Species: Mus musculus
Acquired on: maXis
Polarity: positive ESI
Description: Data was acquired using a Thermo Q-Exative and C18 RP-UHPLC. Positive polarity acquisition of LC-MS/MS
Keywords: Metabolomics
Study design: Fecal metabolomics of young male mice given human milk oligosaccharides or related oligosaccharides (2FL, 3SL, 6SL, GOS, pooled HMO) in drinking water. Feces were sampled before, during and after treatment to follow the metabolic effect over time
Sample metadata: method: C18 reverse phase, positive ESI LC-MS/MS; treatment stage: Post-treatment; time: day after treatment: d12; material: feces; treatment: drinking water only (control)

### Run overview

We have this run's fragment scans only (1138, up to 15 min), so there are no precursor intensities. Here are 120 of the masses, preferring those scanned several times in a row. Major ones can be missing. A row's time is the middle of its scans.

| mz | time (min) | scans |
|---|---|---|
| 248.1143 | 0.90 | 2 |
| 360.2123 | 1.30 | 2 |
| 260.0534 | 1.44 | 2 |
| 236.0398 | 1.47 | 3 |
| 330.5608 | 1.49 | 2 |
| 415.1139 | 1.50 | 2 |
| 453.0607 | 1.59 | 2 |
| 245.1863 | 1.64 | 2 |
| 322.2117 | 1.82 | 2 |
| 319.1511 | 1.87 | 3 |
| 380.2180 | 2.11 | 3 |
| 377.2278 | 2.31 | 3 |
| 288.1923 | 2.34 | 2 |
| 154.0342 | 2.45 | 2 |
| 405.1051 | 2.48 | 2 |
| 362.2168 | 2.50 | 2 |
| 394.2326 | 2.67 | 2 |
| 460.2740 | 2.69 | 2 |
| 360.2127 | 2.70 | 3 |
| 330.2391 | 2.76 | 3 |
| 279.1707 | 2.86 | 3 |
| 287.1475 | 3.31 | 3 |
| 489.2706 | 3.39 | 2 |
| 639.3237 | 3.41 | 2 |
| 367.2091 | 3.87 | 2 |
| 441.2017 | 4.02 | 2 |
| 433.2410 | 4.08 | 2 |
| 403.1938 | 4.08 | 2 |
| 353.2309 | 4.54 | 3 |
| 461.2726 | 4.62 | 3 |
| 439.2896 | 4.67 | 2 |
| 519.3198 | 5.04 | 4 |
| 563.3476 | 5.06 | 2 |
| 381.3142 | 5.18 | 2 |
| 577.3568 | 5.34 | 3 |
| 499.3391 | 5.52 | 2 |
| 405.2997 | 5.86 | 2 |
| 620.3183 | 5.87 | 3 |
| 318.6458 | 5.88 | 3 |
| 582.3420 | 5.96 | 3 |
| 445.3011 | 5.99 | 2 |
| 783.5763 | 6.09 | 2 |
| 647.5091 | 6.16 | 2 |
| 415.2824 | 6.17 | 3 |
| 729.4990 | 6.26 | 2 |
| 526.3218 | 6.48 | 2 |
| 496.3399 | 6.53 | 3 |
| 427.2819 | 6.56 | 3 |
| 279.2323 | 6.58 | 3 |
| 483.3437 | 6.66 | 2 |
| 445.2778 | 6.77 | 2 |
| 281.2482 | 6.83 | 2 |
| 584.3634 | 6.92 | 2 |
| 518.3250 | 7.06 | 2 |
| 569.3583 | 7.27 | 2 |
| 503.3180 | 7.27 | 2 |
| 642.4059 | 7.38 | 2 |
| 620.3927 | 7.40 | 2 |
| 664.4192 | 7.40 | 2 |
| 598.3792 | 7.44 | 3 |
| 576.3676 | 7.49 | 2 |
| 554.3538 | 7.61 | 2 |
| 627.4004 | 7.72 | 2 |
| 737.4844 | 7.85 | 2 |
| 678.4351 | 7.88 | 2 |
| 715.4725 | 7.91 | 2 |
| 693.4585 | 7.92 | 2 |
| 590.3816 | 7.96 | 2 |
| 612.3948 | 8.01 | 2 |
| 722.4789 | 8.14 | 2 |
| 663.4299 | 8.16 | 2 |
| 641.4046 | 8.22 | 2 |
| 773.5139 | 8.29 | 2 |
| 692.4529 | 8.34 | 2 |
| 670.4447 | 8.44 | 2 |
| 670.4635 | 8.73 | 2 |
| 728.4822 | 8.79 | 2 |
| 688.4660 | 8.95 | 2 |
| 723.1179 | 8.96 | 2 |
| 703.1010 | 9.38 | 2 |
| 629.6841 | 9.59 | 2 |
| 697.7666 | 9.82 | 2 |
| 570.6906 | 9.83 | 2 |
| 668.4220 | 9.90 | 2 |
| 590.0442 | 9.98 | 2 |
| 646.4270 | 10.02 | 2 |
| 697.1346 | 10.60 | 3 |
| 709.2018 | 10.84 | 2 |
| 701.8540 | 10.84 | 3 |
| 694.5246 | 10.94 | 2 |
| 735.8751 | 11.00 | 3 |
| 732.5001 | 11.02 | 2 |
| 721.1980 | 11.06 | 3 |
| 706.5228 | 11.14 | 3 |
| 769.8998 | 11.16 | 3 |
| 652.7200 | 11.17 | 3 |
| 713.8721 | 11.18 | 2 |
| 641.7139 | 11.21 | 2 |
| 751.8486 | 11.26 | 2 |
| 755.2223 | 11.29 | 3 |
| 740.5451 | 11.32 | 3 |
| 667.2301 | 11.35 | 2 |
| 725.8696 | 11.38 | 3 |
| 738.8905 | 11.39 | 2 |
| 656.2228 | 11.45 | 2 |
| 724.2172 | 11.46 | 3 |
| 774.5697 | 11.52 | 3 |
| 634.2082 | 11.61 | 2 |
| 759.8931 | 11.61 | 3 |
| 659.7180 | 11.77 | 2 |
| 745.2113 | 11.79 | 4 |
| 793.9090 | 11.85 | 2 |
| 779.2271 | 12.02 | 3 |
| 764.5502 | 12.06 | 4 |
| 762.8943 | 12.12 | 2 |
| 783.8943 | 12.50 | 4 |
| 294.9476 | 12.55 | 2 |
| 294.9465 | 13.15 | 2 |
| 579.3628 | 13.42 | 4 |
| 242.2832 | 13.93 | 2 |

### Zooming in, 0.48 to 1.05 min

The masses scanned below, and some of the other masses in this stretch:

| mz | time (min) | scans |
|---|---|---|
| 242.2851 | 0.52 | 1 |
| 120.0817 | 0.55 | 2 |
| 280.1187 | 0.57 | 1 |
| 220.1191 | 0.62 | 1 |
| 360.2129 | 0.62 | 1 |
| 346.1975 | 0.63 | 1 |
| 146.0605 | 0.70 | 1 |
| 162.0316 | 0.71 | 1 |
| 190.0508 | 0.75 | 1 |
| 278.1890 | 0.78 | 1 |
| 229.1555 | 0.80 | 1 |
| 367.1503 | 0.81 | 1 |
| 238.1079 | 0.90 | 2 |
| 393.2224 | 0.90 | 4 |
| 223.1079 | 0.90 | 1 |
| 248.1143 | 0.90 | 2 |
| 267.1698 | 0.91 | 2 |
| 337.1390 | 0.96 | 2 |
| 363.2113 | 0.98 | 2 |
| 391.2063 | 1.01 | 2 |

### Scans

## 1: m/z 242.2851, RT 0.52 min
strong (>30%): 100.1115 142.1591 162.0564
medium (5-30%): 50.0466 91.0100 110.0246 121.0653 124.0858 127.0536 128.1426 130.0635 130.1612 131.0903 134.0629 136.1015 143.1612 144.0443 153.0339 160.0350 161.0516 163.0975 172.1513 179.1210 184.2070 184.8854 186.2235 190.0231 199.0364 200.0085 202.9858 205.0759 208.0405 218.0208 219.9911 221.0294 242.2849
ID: The ion is C16H36N+.

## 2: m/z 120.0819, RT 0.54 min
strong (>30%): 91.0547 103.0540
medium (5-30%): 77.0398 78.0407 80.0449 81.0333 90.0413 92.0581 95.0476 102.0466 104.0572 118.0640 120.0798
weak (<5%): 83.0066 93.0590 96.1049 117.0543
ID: The ion is C8H10N+. (p = 0.92).
Assigned peaks: 77.0398 = C6H5+ loss of C2H5N; 91.0547 = C7H7+ loss of CH3N; 103.0540 = C8H7+ loss of NH3; 120.0798 = C8H10N+ precursor

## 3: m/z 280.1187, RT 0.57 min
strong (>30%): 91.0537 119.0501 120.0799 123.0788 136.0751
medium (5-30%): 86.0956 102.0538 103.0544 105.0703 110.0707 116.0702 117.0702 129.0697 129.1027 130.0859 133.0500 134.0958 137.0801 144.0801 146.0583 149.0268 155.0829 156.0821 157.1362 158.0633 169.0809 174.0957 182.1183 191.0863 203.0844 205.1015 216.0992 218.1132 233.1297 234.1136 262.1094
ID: C14H18NO5+; most likely C14H17NO5 as [M+H]+. No structure assigned. (p = 0.91).
Assigned peaks: 86.0956 = C5H12N+; 91.0537 = C7H7+; 102.0538 = C4H8NO2+; 103.0544 = C8H7+; 105.0703 = C8H9+; 116.0702 = C5H10NO2+; 117.0702 = C9H9+; 119.0501 = C8H7O+; 120.0799 = C8H10N+; 129.0697 = C10H9+; 130.0859 = C6H12NO2+; 133.0500 = C5H9O4+; 134.0958 = C9H12N+; 136.0751 = C8H10NO+; 144.0801 = C10H10N+; 156.0821 = C11H10N+; 182.1183 = C10H16NO2+ loss of C4H2O3; 234.1136 = C13H16NO3+ loss of CH2O2; 262.1094 = C14H16NO4+ loss of H2O
Chance of each structure for C14H17NO5 [M+H]+: CC(=O)CCC(=O)NC(Cc1ccc(O)cc1)C(=O)O (in silico) 0.10; CC(C)C(=O)C(=O)NC(Cc1ccc(O)cc1)C(=O)O (in silico) 0.06; other 0.84

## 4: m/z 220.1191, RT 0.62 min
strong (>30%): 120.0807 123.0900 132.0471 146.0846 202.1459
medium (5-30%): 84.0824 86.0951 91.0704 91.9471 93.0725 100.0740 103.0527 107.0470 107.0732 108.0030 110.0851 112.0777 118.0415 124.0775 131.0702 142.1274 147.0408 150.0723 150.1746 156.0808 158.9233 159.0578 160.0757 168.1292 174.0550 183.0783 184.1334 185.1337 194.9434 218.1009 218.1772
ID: Best ion formula, uncertain: C9H18NO5+. A better scan would help confirm this. Much of the strong signal is not assigned to this ion.

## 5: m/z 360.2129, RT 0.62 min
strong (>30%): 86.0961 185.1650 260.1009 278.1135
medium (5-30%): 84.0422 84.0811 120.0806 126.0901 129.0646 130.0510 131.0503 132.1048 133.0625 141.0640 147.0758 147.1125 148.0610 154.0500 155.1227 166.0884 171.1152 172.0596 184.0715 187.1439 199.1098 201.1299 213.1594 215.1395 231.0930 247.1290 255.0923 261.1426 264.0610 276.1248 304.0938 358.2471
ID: Best ion formula, uncertain: C16H30N3O6+. (p = 0.79).
Assigned peaks: 84.0811 = C5H10N+; 86.0961 = C5H12N+; 120.0806 = C8H10N+; 130.0510 = C5H8NO3+; 131.0503 = C9H7O+; 147.0758 = C5H11N2O3+; 147.1125 = C6H15N2O2+; 148.0610 = C5H10NO4+; 154.0500 = C7H8NO3+; 172.0596 = C7H10NO4+; 184.0715 = C7H10N3O3+; 185.1650 = C10H21N2O+; 187.1439 = C9H19N2O2+; 213.1594 = C11H21N2O2+; 215.1395 = C10H19N2O3+; 247.1290 = C10H19N2O5+
Chance of each structure for C16H29N3O6 [M+H]+: Leu-Val-Glu, CC(C)CC(N)C(=O)NC(C(=O)NC(CCC(=O)O)C(=O)O)C(C)C 0.14; Ile-Val-Glu, CCC(C)C(N)C(=O)NC(C(=O)NC(CCC(=O)O)C(=O)O)C(C)C 0.10; Val-Leu-Glu, CC(C)CC(NC(=O)C(N)C(C)C)C(=O)NC(CCC(=O)O)C(=O)O 0.10; Val-Ile-Glu, CCC(C)C(NC(=O)C(N)C(C)C)C(=O)NC(CCC(=O)O)C(=O)O 0.07; other 0.59

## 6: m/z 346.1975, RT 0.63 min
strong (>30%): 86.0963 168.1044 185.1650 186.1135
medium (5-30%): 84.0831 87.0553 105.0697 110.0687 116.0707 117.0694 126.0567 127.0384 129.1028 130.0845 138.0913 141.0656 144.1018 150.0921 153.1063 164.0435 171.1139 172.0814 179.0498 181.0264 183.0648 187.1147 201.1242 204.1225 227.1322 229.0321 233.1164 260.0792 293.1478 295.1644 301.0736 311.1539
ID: By mass alone: 116.0707 C5H10NO2+, 105.0697 C8H9+, 87.0553 C3H7N2O+, 86.0963 C5H12N+. Commonly read as 86.0963 (leucine or isoleucine immonium), though other structures fit.

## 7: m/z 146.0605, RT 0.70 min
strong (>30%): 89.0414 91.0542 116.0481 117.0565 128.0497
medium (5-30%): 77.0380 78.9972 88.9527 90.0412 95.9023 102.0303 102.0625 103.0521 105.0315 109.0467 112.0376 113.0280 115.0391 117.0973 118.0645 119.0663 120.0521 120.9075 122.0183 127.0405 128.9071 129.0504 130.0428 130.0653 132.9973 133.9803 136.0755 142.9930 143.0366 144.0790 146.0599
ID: The ion is C9H8NO+.

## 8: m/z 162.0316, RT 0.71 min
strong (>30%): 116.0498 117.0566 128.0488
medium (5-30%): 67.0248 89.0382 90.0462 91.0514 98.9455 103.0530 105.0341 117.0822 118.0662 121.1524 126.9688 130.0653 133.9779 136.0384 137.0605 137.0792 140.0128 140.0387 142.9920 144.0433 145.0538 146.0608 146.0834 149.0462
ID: Unassigned.

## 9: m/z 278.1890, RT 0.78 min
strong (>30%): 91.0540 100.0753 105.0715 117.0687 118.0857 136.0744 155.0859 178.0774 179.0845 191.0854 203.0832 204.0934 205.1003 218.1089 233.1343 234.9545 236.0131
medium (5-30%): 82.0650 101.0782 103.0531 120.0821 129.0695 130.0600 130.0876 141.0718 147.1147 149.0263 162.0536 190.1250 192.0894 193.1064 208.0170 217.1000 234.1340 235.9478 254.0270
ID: The ion is C20H24N+. Much of the strong signal is not assigned to this ion.

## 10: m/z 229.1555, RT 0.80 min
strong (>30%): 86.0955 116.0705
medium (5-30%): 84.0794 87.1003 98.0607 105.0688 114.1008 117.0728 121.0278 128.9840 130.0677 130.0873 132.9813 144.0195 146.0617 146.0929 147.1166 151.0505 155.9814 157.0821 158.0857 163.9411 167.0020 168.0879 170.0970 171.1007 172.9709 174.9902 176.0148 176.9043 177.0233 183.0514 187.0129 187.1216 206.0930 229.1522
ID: C11H21N2O3+; most likely C11H20N2O3 as [M+H]+. No structure assigned. (p = 0.73). Likely class: Carboxylic acids and derivatives.
Assigned peaks: 86.0955 = C5H12N+; 98.0607 = C5H8NO+; 105.0688 = C8H9+; 116.0705 = C5H10NO2+; 121.0278 = C7H5O2+; 130.0873 = C6H12NO2+ loss of C5H9NO; 171.1007 = C9H15O3+ loss of C2H6N2

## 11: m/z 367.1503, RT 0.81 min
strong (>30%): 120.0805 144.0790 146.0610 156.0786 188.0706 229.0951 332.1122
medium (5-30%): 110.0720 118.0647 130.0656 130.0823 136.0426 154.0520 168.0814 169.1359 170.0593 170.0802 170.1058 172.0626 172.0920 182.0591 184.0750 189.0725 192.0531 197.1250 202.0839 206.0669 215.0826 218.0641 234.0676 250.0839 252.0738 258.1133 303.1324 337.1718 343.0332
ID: C17H23N2O7+; most likely C17H22N2O7 as [M+H]+. No structure assigned. (p = 0.84).
Assigned peaks: 118.0647 = C8H8N+; 120.0805 = C8H10N+; 130.0656 = C9H8N+; 146.0610 = C9H8NO+; 168.0814 = C12H10N+; 170.0593 = C11H8NO+; 170.0802 = C8H12NO3+; 182.0591 = C12H8NO+; 184.0750 = C12H10NO+; 188.0706 = C11H10NO2+; 206.0669 = C7H12NO6+; 215.0826 = C12H11N2O2+; 258.1133 = C15H16NO3+; 303.1324 = C16H19N2O4+ loss of CH2O2 + H2O; 332.1122 = C17H18NO6+ loss of H2O + NH3
Chance of each structure for C17H22N2O7 [M+H]+: 1-beta-D-Glucopyranosyl-L-tryptophan, NC(Cc1cn(C2OC(CO)C(O)C(O)C2O)c2ccccc12)C(=O)O 0.44; other 0.56

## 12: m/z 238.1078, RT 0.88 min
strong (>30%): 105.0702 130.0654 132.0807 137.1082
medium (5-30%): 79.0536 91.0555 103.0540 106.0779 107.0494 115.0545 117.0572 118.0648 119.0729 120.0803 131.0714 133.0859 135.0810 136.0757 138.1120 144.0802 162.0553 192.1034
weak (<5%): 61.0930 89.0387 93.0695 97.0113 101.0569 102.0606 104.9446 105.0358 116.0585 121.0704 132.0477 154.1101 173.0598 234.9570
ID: Tentatively 2-[(2-methoxyacetyl)amino]-3-phenylpropanoic acid, COCC(=O)NC(Cc1ccccc1)C(=O)O or a related isomer (C12H15NO4, [M+H]+). (p = 0.50). Likely class: Carboxylic acids and derivatives.
Assigned peaks: 79.0536 = C6H7+; 91.0555 = C7H7+; 93.0695 = C7H9+; 103.0540 = C8H7+; 105.0702 = C8H9+; 107.0494 = C7H7O+; 115.0545 = C9H7+; 118.0648 = C8H8N+; 120.0803 = C8H10N+; 130.0654 = C9H8N+; 132.0807 = C9H10N+; 135.0810 = C9H11O+; 136.0757 = C8H10NO+; 144.0802 = C10H10N+ loss of C2H6O4; 162.0553 = C9H8NO2+ loss of C3H8O2; 173.0598 = C11H9O2+; 192.1034 = C11H14NO2+ loss of CH2O2
Chance of each structure for C12H15NO4 [M+H]+: 2-[(2-methoxyacetyl)amino]-3-phenylpropanoic acid, COCC(=O)NC(Cc1ccccc1)C(=O)O 0.33; N-lactoyl-phenylalanine, CC(O)C(=O)NC(Cc1ccccc1)C(=O)O 0.05; other 0.62

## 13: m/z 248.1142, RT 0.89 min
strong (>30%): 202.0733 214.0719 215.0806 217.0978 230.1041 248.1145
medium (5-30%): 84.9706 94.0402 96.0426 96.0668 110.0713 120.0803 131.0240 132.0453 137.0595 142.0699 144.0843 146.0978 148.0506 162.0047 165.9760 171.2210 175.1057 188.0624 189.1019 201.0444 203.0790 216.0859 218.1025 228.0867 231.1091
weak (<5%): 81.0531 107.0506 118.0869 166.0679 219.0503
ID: Best ion formula, uncertain: C11H14N5O2+. A better scan would help confirm this. (p = 0.72).
Assigned peaks: 94.0402 = C4H4N3+; 110.0713 = C5H8N3+; 120.0803 = C8H10N+; 132.0453 = C8H6NO+; 137.0595 = C8H9O2+; 148.0506 = C7H6N3O+; 202.0733 = C9H8N5O+ loss of C2H6O; 214.0719 = C10H8N5O+; 230.1041 = C11H12N5O+ loss of H2O; 248.1145 = C11H14N5O2+ precursor

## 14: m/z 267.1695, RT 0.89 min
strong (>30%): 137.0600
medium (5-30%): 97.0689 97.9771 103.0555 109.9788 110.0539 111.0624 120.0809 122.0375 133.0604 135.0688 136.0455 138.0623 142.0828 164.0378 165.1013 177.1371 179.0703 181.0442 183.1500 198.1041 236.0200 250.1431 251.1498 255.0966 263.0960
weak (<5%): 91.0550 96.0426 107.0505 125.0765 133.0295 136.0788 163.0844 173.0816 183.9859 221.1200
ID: Best ion formula, uncertain: C14H23N2O3+. (p = 0.51).
Assigned peaks: 91.0550 = C7H7+; 103.0555 = C8H7+; 107.0505 = C7H7O+; 120.0809 = C8H10N+; 133.0295 = C8H5O2+; 133.0604 = C4H9N2O3+; 137.0600 = C8H9O2+; 165.1013 = C9H13N2O+; 179.0703 = C10H11O3+ loss of C4H12N2; 183.1500 = C10H19N2O+ loss of C4H4O2; 250.1431 = C14H20NO3+ loss of NH3

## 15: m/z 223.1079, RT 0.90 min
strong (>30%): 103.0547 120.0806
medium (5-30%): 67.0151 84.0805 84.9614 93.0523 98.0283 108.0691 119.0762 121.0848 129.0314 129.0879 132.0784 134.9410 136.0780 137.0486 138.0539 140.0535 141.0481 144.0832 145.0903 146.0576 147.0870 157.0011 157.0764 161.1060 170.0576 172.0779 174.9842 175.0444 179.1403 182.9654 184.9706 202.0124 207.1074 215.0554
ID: C11H15N2O3+; most likely C11H14N2O3 as [M+H]+. No structure assigned. (p = 0.78).
Assigned peaks: 84.0805 = C5H10N+; 103.0547 = C8H7+; 120.0806 = C8H10N+; 138.0539 = C7H8NO2+ loss of C4H7NO; 157.0764 = C10H9N2+

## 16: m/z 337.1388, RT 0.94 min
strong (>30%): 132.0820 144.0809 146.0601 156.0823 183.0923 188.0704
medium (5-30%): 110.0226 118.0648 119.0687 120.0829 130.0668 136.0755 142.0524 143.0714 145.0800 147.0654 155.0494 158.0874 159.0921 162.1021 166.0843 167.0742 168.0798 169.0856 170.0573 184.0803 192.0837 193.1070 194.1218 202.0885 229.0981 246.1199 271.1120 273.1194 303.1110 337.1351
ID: C16H21N2O6+; most likely C16H20N2O6 as [M+H]+. No structure assigned. (p = 0.93).
Assigned peaks: 110.0226 = C5H4NO2+; 118.0648 = C8H8N+; 132.0820 = C9H10N+; 136.0755 = C8H10NO+; 143.0714 = C7H11O3+; 144.0809 = C10H10N+; 146.0601 = C9H8NO+; 155.0494 = C11H7O+; 159.0921 = C10H11N2+; 168.0798 = C12H10N+; 183.0923 = C12H11N2+; 184.0803 = C5H14NO6+; 188.0704 = C11H10NO2+; 193.1070 = C8H17O5+; 229.0981 = C13H13N2O2+
Chance of each structure for C16H20N2O6 [M+H]+: NC(Cc1cn(C2OCC(O)C(O)C2O)c2ccccc12)C(=O)O 0.11; NC(Cc1cn(C2OC(CO)C(O)C2O)c2ccccc12)C(=O)O (in silico) 0.09; O=C(O)C1Cc2c([nH]c3ccccc23)C(C(O)C(O)C(O)CO)N1 0.08; NC(Cc1c(C2OCC(O)C(O)C2O)[nH]c2ccccc12)C(=O)O 0.07; other 0.65

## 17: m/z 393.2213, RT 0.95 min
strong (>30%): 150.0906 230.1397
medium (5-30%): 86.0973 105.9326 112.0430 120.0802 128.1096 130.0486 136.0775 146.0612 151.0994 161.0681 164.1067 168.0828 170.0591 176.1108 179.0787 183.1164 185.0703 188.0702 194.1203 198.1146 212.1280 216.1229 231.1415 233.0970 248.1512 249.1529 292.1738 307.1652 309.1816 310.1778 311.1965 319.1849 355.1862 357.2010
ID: Losses from the precursor: 2 H2O to 357.2010. By mass alone: 86.0973 C5H12N+. Commonly read as 86.0973 (leucine or isoleucine immonium), though other structures fit.

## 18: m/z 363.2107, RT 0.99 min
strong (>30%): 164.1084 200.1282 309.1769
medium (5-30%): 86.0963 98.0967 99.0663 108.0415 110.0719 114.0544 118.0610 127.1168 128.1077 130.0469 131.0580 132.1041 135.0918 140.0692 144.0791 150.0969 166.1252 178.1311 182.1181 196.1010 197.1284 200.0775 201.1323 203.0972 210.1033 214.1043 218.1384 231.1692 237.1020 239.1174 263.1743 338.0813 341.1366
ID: Best ion formula, uncertain: C16H31N2O7+. (p = 0.70).
Assigned peaks: 86.0963 = C5H12N+; 98.0967 = C6H12N+; 114.0544 = C5H8NO2+; 128.1077 = C7H14NO+; 135.0918 = C8H11N2+; 164.1084 = C10H14NO+; 182.1181 = C10H16NO2+; 197.1284 = C10H17N2O2+; 200.0775 = C5H14NO7+; 200.1282 = C10H18NO3+; 218.1384 = C10H20NO4+; 231.1692 = C11H23N2O3+; 263.1743 = C15H23N2O2+
Chance of each structure for C16H30N2O7 [M+H]+: CC(C)C(NC(=O)C(NCC1(O)OCCC(O)C1O)C(C)C)C(=O)O (in silico) 0.17; other 0.83

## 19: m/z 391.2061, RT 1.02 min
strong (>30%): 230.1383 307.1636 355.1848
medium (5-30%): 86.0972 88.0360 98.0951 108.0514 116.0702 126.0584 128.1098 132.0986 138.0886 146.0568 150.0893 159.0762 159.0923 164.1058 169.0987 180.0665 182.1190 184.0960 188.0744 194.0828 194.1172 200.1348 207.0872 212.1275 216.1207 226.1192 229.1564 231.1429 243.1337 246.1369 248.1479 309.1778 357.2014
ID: C17H31N2O8+; most likely C17H30N2O8 as [M+H]+. No structure assigned. (p = 0.89). Likely class: Carboxylic acids and derivatives.
Assigned peaks: 86.0972 = C5H12N+; 116.0702 = C5H10NO2+; 159.0762 = C6H11N2O3+; 159.0923 = C10H11N2+; 169.0987 = C8H13N2O2+; 180.0665 = C9H10NO3+; 182.1190 = C10H16NO2+; 184.0960 = C9H14NO3+; 194.0828 = C10H12NO3+; 194.1172 = C11H16NO2+; 207.0872 = C8H15O6+; 212.1275 = C11H18NO3+; 229.1564 = C11H21N2O3+; 230.1383 = C11H20NO4+; 243.1337 = C11H19N2O4+; 248.1479 = C11H22NO5+; 355.1848 = C17H27N2O6+ loss of 2 H2O
Chance of each structure for C17H30N2O8 [M+H]+: CC(C)CC(NCC(=O)C(O)C(O)C(O)CO)C(=O)N1CCCC1C(=O)O (in silico) 0.12; CCC(C)C(NCC(=O)C(O)C(O)C(O)CO)C(=O)N1CCCC1C(=O)O (in silico) 0.04; other 0.84

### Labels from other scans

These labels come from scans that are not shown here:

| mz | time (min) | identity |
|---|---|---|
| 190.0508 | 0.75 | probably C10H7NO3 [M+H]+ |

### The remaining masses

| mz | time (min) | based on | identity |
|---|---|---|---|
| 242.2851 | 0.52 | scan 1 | probably C16H36N+ |
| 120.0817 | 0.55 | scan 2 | C8H10N+ |
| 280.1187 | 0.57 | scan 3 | probably C14H17NO5 [M+H]+ |
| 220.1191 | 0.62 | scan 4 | tentatively C9H18NO5+ (the spectrum may be mixed) |
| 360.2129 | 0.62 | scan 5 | tentatively C16H30N3O6+ |
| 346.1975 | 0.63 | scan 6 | unknown |
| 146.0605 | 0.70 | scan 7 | probably C9H8NO+ |
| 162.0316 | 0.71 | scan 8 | unknown |
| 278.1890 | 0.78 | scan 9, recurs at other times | probably C20H24N+ (the spectrum may be mixed) (perhaps background, or a peak's tail) |
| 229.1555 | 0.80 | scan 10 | probably C11H20N2O3 [M+H]+ |
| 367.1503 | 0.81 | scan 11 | probably C17H22N2O7 [M+H]+ |
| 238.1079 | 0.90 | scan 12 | tentatively 2-[(2-methoxyacetyl)amino]-3-phenylpropanoic acid or an isomer, C12H15NO4 [M+H]+ |
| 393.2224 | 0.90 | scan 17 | unknown |
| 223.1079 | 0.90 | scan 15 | probably C11H14N2O3 [M+H]+ |
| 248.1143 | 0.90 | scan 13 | tentatively C11H14N5O2+ |
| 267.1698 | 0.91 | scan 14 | tentatively C14H23N2O3+ |
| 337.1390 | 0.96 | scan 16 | probably C16H20N2O6 [M+H]+ |
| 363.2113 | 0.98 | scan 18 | tentatively C16H31N2O7+ |
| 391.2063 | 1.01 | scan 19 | probably C17H30N2O8 [M+H]+ |